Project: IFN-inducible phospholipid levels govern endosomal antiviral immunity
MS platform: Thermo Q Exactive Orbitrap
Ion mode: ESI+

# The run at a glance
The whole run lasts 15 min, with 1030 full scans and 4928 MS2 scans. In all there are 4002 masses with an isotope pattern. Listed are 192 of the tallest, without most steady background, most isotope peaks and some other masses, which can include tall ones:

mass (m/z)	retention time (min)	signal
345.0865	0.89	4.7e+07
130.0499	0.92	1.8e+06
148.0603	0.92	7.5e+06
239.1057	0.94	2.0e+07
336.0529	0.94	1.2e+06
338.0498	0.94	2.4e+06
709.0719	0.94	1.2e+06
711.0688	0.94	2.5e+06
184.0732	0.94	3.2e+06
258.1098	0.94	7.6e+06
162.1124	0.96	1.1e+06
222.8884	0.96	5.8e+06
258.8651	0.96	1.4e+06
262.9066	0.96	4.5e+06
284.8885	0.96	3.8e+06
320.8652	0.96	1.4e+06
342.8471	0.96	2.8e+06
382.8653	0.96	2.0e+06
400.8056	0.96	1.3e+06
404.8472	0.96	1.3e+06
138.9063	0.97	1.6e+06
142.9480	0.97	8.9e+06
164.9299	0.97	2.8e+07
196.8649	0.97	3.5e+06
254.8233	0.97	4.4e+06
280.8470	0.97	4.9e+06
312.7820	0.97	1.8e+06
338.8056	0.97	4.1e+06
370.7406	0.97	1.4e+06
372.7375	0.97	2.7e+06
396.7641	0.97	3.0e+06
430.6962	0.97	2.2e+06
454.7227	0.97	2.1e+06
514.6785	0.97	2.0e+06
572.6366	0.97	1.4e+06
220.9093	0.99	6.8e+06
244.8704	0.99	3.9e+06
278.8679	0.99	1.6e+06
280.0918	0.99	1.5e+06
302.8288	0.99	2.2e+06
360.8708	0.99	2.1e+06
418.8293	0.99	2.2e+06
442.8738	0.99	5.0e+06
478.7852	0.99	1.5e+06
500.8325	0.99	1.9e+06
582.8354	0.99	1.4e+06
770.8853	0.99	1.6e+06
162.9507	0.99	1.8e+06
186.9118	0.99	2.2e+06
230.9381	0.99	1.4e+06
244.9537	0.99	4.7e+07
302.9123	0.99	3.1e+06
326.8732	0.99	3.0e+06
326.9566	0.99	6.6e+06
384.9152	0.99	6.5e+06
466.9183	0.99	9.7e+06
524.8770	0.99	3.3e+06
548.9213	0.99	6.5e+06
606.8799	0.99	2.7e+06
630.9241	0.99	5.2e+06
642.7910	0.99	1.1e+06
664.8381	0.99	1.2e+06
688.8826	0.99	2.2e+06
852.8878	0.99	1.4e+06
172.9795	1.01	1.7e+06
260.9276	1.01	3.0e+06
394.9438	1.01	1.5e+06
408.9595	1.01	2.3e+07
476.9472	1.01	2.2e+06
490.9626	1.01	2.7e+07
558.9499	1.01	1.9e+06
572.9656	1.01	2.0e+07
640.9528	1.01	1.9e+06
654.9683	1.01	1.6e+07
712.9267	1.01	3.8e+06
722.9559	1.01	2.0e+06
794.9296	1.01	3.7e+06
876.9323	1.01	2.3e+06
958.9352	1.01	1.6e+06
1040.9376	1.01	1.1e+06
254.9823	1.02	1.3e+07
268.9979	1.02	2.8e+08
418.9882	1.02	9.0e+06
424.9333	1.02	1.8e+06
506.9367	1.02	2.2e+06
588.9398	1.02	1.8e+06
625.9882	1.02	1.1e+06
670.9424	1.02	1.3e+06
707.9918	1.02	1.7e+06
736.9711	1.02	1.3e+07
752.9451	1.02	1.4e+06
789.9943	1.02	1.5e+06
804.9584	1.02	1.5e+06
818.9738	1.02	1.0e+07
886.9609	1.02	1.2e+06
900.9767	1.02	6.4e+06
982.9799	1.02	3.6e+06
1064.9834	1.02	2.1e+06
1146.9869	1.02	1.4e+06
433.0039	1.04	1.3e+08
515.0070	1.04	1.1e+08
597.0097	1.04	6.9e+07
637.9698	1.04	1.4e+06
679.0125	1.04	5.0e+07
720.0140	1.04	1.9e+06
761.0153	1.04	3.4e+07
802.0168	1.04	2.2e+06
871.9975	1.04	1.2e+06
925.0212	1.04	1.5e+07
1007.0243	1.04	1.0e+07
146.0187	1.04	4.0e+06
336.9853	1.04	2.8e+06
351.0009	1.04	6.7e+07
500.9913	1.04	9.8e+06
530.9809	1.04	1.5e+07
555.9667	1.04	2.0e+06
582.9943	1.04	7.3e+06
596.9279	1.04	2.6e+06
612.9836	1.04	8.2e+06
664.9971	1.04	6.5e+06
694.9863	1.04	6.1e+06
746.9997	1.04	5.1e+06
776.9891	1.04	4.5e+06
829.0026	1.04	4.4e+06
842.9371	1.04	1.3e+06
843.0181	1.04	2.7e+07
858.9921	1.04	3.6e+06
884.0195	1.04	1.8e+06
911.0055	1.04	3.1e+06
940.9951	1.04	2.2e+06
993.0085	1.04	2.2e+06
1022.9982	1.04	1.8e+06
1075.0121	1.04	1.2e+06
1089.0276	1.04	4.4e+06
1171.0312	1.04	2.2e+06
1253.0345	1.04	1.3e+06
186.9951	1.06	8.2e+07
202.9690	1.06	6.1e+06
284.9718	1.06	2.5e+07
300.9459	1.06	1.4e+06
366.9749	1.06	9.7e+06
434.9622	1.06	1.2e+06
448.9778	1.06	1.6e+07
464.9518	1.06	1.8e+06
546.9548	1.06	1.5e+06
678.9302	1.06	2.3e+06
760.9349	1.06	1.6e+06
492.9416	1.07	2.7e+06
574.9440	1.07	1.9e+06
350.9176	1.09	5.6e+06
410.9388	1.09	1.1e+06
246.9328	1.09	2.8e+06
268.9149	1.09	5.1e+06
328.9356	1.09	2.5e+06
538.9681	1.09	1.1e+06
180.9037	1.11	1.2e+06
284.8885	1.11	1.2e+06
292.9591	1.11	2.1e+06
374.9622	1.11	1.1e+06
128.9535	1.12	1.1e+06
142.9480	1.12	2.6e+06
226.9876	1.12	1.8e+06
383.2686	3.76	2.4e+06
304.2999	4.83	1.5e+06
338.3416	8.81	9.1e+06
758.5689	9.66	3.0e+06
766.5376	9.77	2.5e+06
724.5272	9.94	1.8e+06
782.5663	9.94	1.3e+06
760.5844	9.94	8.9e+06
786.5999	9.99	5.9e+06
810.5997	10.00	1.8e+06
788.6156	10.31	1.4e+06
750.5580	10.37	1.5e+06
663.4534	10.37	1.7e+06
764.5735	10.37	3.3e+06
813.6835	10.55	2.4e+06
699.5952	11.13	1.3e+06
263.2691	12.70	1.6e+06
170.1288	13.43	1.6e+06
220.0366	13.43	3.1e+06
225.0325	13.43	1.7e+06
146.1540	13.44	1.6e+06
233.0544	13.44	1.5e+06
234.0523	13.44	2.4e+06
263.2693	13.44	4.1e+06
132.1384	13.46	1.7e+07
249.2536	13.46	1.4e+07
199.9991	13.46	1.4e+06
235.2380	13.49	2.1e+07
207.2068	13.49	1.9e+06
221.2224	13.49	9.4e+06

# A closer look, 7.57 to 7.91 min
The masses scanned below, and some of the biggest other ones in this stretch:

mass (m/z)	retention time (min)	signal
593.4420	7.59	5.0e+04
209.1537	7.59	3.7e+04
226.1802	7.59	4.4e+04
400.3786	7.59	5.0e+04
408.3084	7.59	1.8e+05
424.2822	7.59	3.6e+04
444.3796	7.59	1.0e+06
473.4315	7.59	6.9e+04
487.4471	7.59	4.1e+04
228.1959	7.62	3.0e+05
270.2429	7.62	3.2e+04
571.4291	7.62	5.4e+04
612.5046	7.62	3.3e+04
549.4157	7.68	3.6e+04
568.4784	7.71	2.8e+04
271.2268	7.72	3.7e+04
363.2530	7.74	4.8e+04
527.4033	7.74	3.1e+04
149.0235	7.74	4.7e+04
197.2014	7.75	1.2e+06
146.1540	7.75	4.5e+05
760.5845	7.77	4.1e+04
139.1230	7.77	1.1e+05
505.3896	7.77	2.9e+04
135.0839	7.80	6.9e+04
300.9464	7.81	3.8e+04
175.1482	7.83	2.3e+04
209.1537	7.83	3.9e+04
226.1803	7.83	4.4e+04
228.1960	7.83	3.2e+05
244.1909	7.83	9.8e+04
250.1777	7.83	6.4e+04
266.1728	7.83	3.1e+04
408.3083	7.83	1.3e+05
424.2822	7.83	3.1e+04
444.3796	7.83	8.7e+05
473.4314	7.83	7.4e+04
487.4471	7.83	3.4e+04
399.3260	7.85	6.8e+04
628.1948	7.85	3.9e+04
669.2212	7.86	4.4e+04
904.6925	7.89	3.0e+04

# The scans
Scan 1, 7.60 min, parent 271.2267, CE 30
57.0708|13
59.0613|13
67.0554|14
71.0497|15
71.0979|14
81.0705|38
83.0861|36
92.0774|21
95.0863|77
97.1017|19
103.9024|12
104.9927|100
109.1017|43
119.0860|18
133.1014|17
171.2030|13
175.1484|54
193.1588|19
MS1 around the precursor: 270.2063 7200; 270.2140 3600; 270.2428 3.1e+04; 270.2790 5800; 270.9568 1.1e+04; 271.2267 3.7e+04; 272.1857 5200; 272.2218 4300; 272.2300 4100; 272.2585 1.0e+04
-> Likely formula C16H30O3 ([M+H]+, ion C16H31O3+). (p = 0.71).
Annotated peaks:
  m/z 193.1588 C13H21O+
  m/z 175.1484 C13H19+
  m/z 133.1014 C10H13+
  m/z 119.0860 C9H11+
  m/z 109.1017 C8H13+
  m/z 97.1017 C7H13+
  m/z 95.0863 C7H11+
  m/z 83.0861 C6H11+
  m/z 81.0705 C6H9+
  m/z 71.0497 C4H7O+
  m/z 67.0554 C5H7+
  m/z 57.0708 C4H9+

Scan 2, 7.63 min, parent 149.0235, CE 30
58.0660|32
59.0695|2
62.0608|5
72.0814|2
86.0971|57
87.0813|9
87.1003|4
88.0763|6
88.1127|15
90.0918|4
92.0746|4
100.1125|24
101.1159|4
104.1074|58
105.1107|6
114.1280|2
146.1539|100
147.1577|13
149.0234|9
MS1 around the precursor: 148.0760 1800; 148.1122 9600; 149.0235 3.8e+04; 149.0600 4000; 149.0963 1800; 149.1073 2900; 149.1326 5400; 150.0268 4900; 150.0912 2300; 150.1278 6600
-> Formula: undetermined. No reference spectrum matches.

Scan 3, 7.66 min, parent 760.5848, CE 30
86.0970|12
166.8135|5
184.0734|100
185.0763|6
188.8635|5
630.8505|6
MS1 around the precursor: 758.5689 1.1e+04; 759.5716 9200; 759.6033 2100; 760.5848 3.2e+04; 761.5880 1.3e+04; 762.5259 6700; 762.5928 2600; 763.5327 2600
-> Level 3: PC 34:1 | C42H82NO8P | [M+H]+. Only the total of carbons and double bonds is known.
Annotated peaks:
  m/z 184.0734 C5H15NO4P+
  m/z 86.0970 C5H12N+

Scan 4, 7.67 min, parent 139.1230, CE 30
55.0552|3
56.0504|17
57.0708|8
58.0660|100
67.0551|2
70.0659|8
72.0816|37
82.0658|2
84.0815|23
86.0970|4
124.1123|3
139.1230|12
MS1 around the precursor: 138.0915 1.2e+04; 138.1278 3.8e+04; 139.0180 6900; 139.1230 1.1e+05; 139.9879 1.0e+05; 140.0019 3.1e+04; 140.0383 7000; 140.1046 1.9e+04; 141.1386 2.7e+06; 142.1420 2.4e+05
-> The ion is C8H15N2+. (p = 1.00).
Annotated peaks:
  m/z 139.1230 C8H15N2+ precursor
  m/z 86.0970 C5H12N+ loss of C3H3N
  m/z 84.0815 C5H10N+ loss of C3H5N
  m/z 72.0816 C4H10N+ loss of C4H5N
  m/z 70.0659 C4H8N+ loss of C4H7N
  m/z 58.0660 C3H8N+ loss of C5H7N
  m/z 57.0708 C4H9+ loss of C4H6N2
  m/z 56.0504 C3H6N+ loss of C5H9N

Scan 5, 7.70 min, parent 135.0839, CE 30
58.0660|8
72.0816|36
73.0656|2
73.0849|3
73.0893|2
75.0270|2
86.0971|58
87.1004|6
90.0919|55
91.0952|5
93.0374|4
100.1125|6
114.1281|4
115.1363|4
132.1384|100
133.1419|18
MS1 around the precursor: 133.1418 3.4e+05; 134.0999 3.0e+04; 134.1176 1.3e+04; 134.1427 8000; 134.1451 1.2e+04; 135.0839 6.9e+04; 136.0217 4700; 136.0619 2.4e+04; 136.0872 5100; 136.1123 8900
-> Small ions: 72.0816 C4H10N+. Formula: undetermined. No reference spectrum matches.

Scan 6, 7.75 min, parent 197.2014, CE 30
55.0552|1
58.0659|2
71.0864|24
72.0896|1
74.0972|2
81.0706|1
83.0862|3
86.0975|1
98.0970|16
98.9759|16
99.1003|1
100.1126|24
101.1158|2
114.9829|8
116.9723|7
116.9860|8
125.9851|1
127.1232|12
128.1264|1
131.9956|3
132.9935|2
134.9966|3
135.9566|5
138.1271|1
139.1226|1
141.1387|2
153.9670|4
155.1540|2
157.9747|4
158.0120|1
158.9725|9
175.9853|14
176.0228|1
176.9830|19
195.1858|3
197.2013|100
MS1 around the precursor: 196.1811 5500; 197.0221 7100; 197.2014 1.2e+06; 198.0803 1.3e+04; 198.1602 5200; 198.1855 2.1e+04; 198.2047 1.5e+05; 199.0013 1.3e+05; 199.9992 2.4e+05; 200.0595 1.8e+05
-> Tentative composition C12H25N2+. The call may need more than this one scan.

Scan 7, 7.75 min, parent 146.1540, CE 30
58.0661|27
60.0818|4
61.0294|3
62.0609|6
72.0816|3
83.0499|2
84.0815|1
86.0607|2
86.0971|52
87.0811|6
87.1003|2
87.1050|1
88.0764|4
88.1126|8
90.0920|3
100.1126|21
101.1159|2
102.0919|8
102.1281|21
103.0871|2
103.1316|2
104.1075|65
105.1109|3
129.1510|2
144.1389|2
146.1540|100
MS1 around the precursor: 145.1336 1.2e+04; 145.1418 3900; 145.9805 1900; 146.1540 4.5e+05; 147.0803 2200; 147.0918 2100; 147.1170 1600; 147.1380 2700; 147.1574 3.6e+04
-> The ion is C8H20NO+. (p = 0.93). Likely class: Organonitrogen compounds.
Annotated peaks:
  m/z 146.1540 C8H20NO+ precursor
  m/z 104.1075 C5H14NO+ loss of C3H6
  m/z 102.1281 C6H16N+ loss of C2H4O
  m/z 102.0919 C5H12NO+ loss of C3H8
  m/z 100.1126 C6H14N+ loss of C2H6O
  m/z 88.1126 C5H14N+ loss of C3H6O
  m/z 88.0764 C4H10NO+ loss of C4H10
  m/z 87.0811 C5H11O+ loss of C3H9N
  m/z 86.0971 C5H12N+ loss of C3H8O
  m/z 72.0816 C4H10N+ loss of C4H10O
  m/z 62.0609 C2H8NO+ loss of C6H12
  m/z 60.0818 C3H10N+ loss of C5H10O
  m/z 58.0661 C3H8N+ loss of C5H12O

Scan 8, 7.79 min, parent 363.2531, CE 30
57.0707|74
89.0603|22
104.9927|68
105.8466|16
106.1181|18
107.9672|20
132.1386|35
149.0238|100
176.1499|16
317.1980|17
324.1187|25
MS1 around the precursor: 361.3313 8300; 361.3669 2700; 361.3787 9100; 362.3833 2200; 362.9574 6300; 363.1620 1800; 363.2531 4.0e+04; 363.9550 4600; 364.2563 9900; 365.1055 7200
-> Small ions: 132.1386 C7H18NO+, 89.0603 C4H9O2+, 57.0707 C4H9+. Formula: undetermined. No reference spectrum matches.

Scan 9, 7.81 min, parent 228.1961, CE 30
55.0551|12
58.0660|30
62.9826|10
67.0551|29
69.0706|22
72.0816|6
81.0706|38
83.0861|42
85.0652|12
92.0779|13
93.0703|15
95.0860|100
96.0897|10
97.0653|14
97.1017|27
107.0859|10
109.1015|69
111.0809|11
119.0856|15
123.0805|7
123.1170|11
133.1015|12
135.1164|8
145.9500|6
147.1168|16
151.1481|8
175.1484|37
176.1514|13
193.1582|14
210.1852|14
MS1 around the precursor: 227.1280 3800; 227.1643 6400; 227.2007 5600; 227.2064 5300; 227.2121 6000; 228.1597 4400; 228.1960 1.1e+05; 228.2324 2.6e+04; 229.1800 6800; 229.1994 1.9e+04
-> The ion is C13H26NO2+. (p = 1.00).
Annotated peaks:
  m/z 175.1484 C13H19+ loss of 2 H2O + NH3
  m/z 151.1481 C11H19+ loss of C2H7NO2
  m/z 147.1168 C11H15+
  m/z 133.1015 C10H13+
  m/z 123.1170 C9H15+
  m/z 123.0805 C8H11O+
  m/z 119.0856 C9H11+
  m/z 111.0809 C7H11O+
  m/z 109.1015 C8H13+
  m/z 107.0859 C8H11+
  m/z 97.1017 C7H13+
  m/z 97.0653 C6H9O+
  m/z 95.0860 C7H11+
  m/z 93.0703 C7H9+
  m/z 85.0652 C5H9O+
  m/z 83.0861 C6H11+
  m/z 81.0706 C6H9+
  m/z 72.0816 C4H10N+
  m/z 69.0706 C5H9+
  m/z 67.0551 C5H7+
  m/z 58.0660 C3H8N+
  m/z 55.0551 C4H7+

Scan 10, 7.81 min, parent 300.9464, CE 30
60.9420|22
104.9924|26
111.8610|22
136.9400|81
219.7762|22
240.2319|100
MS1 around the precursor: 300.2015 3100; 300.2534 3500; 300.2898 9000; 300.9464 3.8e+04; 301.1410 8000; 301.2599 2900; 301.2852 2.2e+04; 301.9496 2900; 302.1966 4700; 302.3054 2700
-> Probably not a sample metabolite as such: salt cluster ion, C4H9O8PNa2K+. (p = 0.83) The spectrum may be mixed.

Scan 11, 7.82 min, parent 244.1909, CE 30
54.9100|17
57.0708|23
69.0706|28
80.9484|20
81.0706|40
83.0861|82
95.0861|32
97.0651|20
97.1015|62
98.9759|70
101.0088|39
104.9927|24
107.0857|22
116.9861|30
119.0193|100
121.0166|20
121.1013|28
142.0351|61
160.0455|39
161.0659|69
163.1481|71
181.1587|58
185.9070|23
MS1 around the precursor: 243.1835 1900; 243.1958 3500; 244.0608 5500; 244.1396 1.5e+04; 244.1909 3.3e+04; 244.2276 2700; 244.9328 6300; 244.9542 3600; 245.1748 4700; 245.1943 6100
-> The ion is C13H26NO3+. The spectrum may be mixed.

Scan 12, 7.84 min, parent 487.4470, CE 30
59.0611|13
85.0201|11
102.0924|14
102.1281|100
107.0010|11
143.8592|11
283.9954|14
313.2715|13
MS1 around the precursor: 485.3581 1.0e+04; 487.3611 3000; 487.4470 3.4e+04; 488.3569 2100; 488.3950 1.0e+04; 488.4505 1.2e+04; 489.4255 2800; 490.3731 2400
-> Tentative formulas, best first: C28H59N2O4+, score 0.65. If C28H59N2O4+: peaks explained: 102.1281 C6H16N+, 102.0924 C5H12NO+, 59.0611 C2H7N2+. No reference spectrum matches.

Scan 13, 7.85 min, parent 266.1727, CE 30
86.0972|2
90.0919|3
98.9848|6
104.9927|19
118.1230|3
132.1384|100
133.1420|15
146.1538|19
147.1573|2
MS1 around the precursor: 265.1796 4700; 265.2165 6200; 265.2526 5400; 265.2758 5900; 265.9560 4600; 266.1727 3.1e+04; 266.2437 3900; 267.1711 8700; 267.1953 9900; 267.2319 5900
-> The ion is C13H25NNaO3+. Another ion of the same compound would help confirm this. (p = 0.98).
Annotated peaks:
  m/z 146.1538 C8H20NO+
  m/z 132.1384 C7H18NO+

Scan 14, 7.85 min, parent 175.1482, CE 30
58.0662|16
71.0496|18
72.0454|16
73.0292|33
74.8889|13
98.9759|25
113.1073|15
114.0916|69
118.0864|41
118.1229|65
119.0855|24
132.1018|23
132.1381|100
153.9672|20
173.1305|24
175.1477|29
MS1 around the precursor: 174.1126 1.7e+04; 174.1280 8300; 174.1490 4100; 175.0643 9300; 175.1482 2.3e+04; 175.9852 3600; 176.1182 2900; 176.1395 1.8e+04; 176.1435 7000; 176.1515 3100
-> Appears at about the same time as scan 9, which has this ion among its fragments, so it may be a piece formed before the scan. Going by this scan only: The ion is C13H19+. May be an in-source fragment. Much of the strong signal is not assigned to this ion.

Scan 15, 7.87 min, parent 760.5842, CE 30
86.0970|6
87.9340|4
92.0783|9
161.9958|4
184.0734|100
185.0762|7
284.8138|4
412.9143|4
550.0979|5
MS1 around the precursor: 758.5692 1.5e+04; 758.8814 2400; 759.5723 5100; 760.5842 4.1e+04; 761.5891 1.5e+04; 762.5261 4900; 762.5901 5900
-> phosphatidylcholine; PC 34:1; C42H82NO8P; [M+H]+. Sum composition; the individual chains are not resolved.
Annotated peaks:
  m/z 184.0734 C5H15NO4P+
  m/z 86.0970 C5H12N+

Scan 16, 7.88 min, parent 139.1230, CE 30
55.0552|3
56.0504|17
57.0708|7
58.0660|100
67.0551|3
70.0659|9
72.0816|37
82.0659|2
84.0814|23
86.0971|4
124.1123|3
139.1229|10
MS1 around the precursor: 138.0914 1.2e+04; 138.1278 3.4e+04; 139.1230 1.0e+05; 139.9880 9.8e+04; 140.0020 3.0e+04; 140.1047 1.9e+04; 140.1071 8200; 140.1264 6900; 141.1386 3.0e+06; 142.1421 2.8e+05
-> The ion is C8H15N2+. (p = 1.00).
Annotated peaks:
  m/z 139.1229 C8H15N2+ precursor
  m/z 84.0814 C5H10N+ loss of C3H5N
  m/z 72.0816 C4H10N+ loss of C4H5N
  m/z 70.0659 C4H8N+ loss of C4H7N
  m/z 58.0660 C3H8N+ loss of C5H7N
  m/z 57.0708 C4H9+ loss of C4H6N2
  m/z 56.0504 C3H6N+ loss of C5H9N

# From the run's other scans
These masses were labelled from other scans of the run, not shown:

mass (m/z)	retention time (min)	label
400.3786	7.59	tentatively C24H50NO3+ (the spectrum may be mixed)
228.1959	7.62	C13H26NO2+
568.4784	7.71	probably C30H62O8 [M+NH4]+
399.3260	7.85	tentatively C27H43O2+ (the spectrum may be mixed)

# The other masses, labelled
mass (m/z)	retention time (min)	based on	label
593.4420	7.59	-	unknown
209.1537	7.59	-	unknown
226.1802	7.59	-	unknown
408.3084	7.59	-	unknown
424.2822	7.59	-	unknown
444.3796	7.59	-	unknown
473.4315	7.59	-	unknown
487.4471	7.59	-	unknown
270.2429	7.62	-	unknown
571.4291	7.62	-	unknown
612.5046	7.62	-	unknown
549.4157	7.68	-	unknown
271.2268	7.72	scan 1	probably C16H30O3 [M+H]+
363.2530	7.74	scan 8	unknown
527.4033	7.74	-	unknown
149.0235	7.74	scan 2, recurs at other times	unknown (perhaps background, or a peak's tail)
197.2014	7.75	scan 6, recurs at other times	tentatively C12H25N2+ (perhaps background, or a peak's tail)
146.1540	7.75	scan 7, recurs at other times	C8H20NO+ (perhaps background, or a peak's tail)
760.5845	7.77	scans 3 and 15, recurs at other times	PC 34:1, C42H82NO8P [M+H]+ (perhaps background, or a peak's tail)
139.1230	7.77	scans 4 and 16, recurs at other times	C8H15N2+ (perhaps background, or a peak's tail)
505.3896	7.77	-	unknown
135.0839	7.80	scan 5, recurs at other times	unknown (perhaps background, or a peak's tail)
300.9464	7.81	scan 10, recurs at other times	probably a salt cluster ion (perhaps background, or a peak's tail)
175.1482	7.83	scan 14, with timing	C13H19+, probably an in-source fragment of the molecule that gives 228.1960 (C13H26NO2+)
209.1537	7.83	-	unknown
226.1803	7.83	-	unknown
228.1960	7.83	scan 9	C13H26NO2+
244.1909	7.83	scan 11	probably C13H26NO3+ (the spectrum may be mixed)
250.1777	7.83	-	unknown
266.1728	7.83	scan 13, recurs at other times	probably C13H25NNaO3+ (perhaps background, or a peak's tail)
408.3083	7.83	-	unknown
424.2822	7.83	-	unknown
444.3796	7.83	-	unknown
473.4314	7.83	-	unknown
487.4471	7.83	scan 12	unknown
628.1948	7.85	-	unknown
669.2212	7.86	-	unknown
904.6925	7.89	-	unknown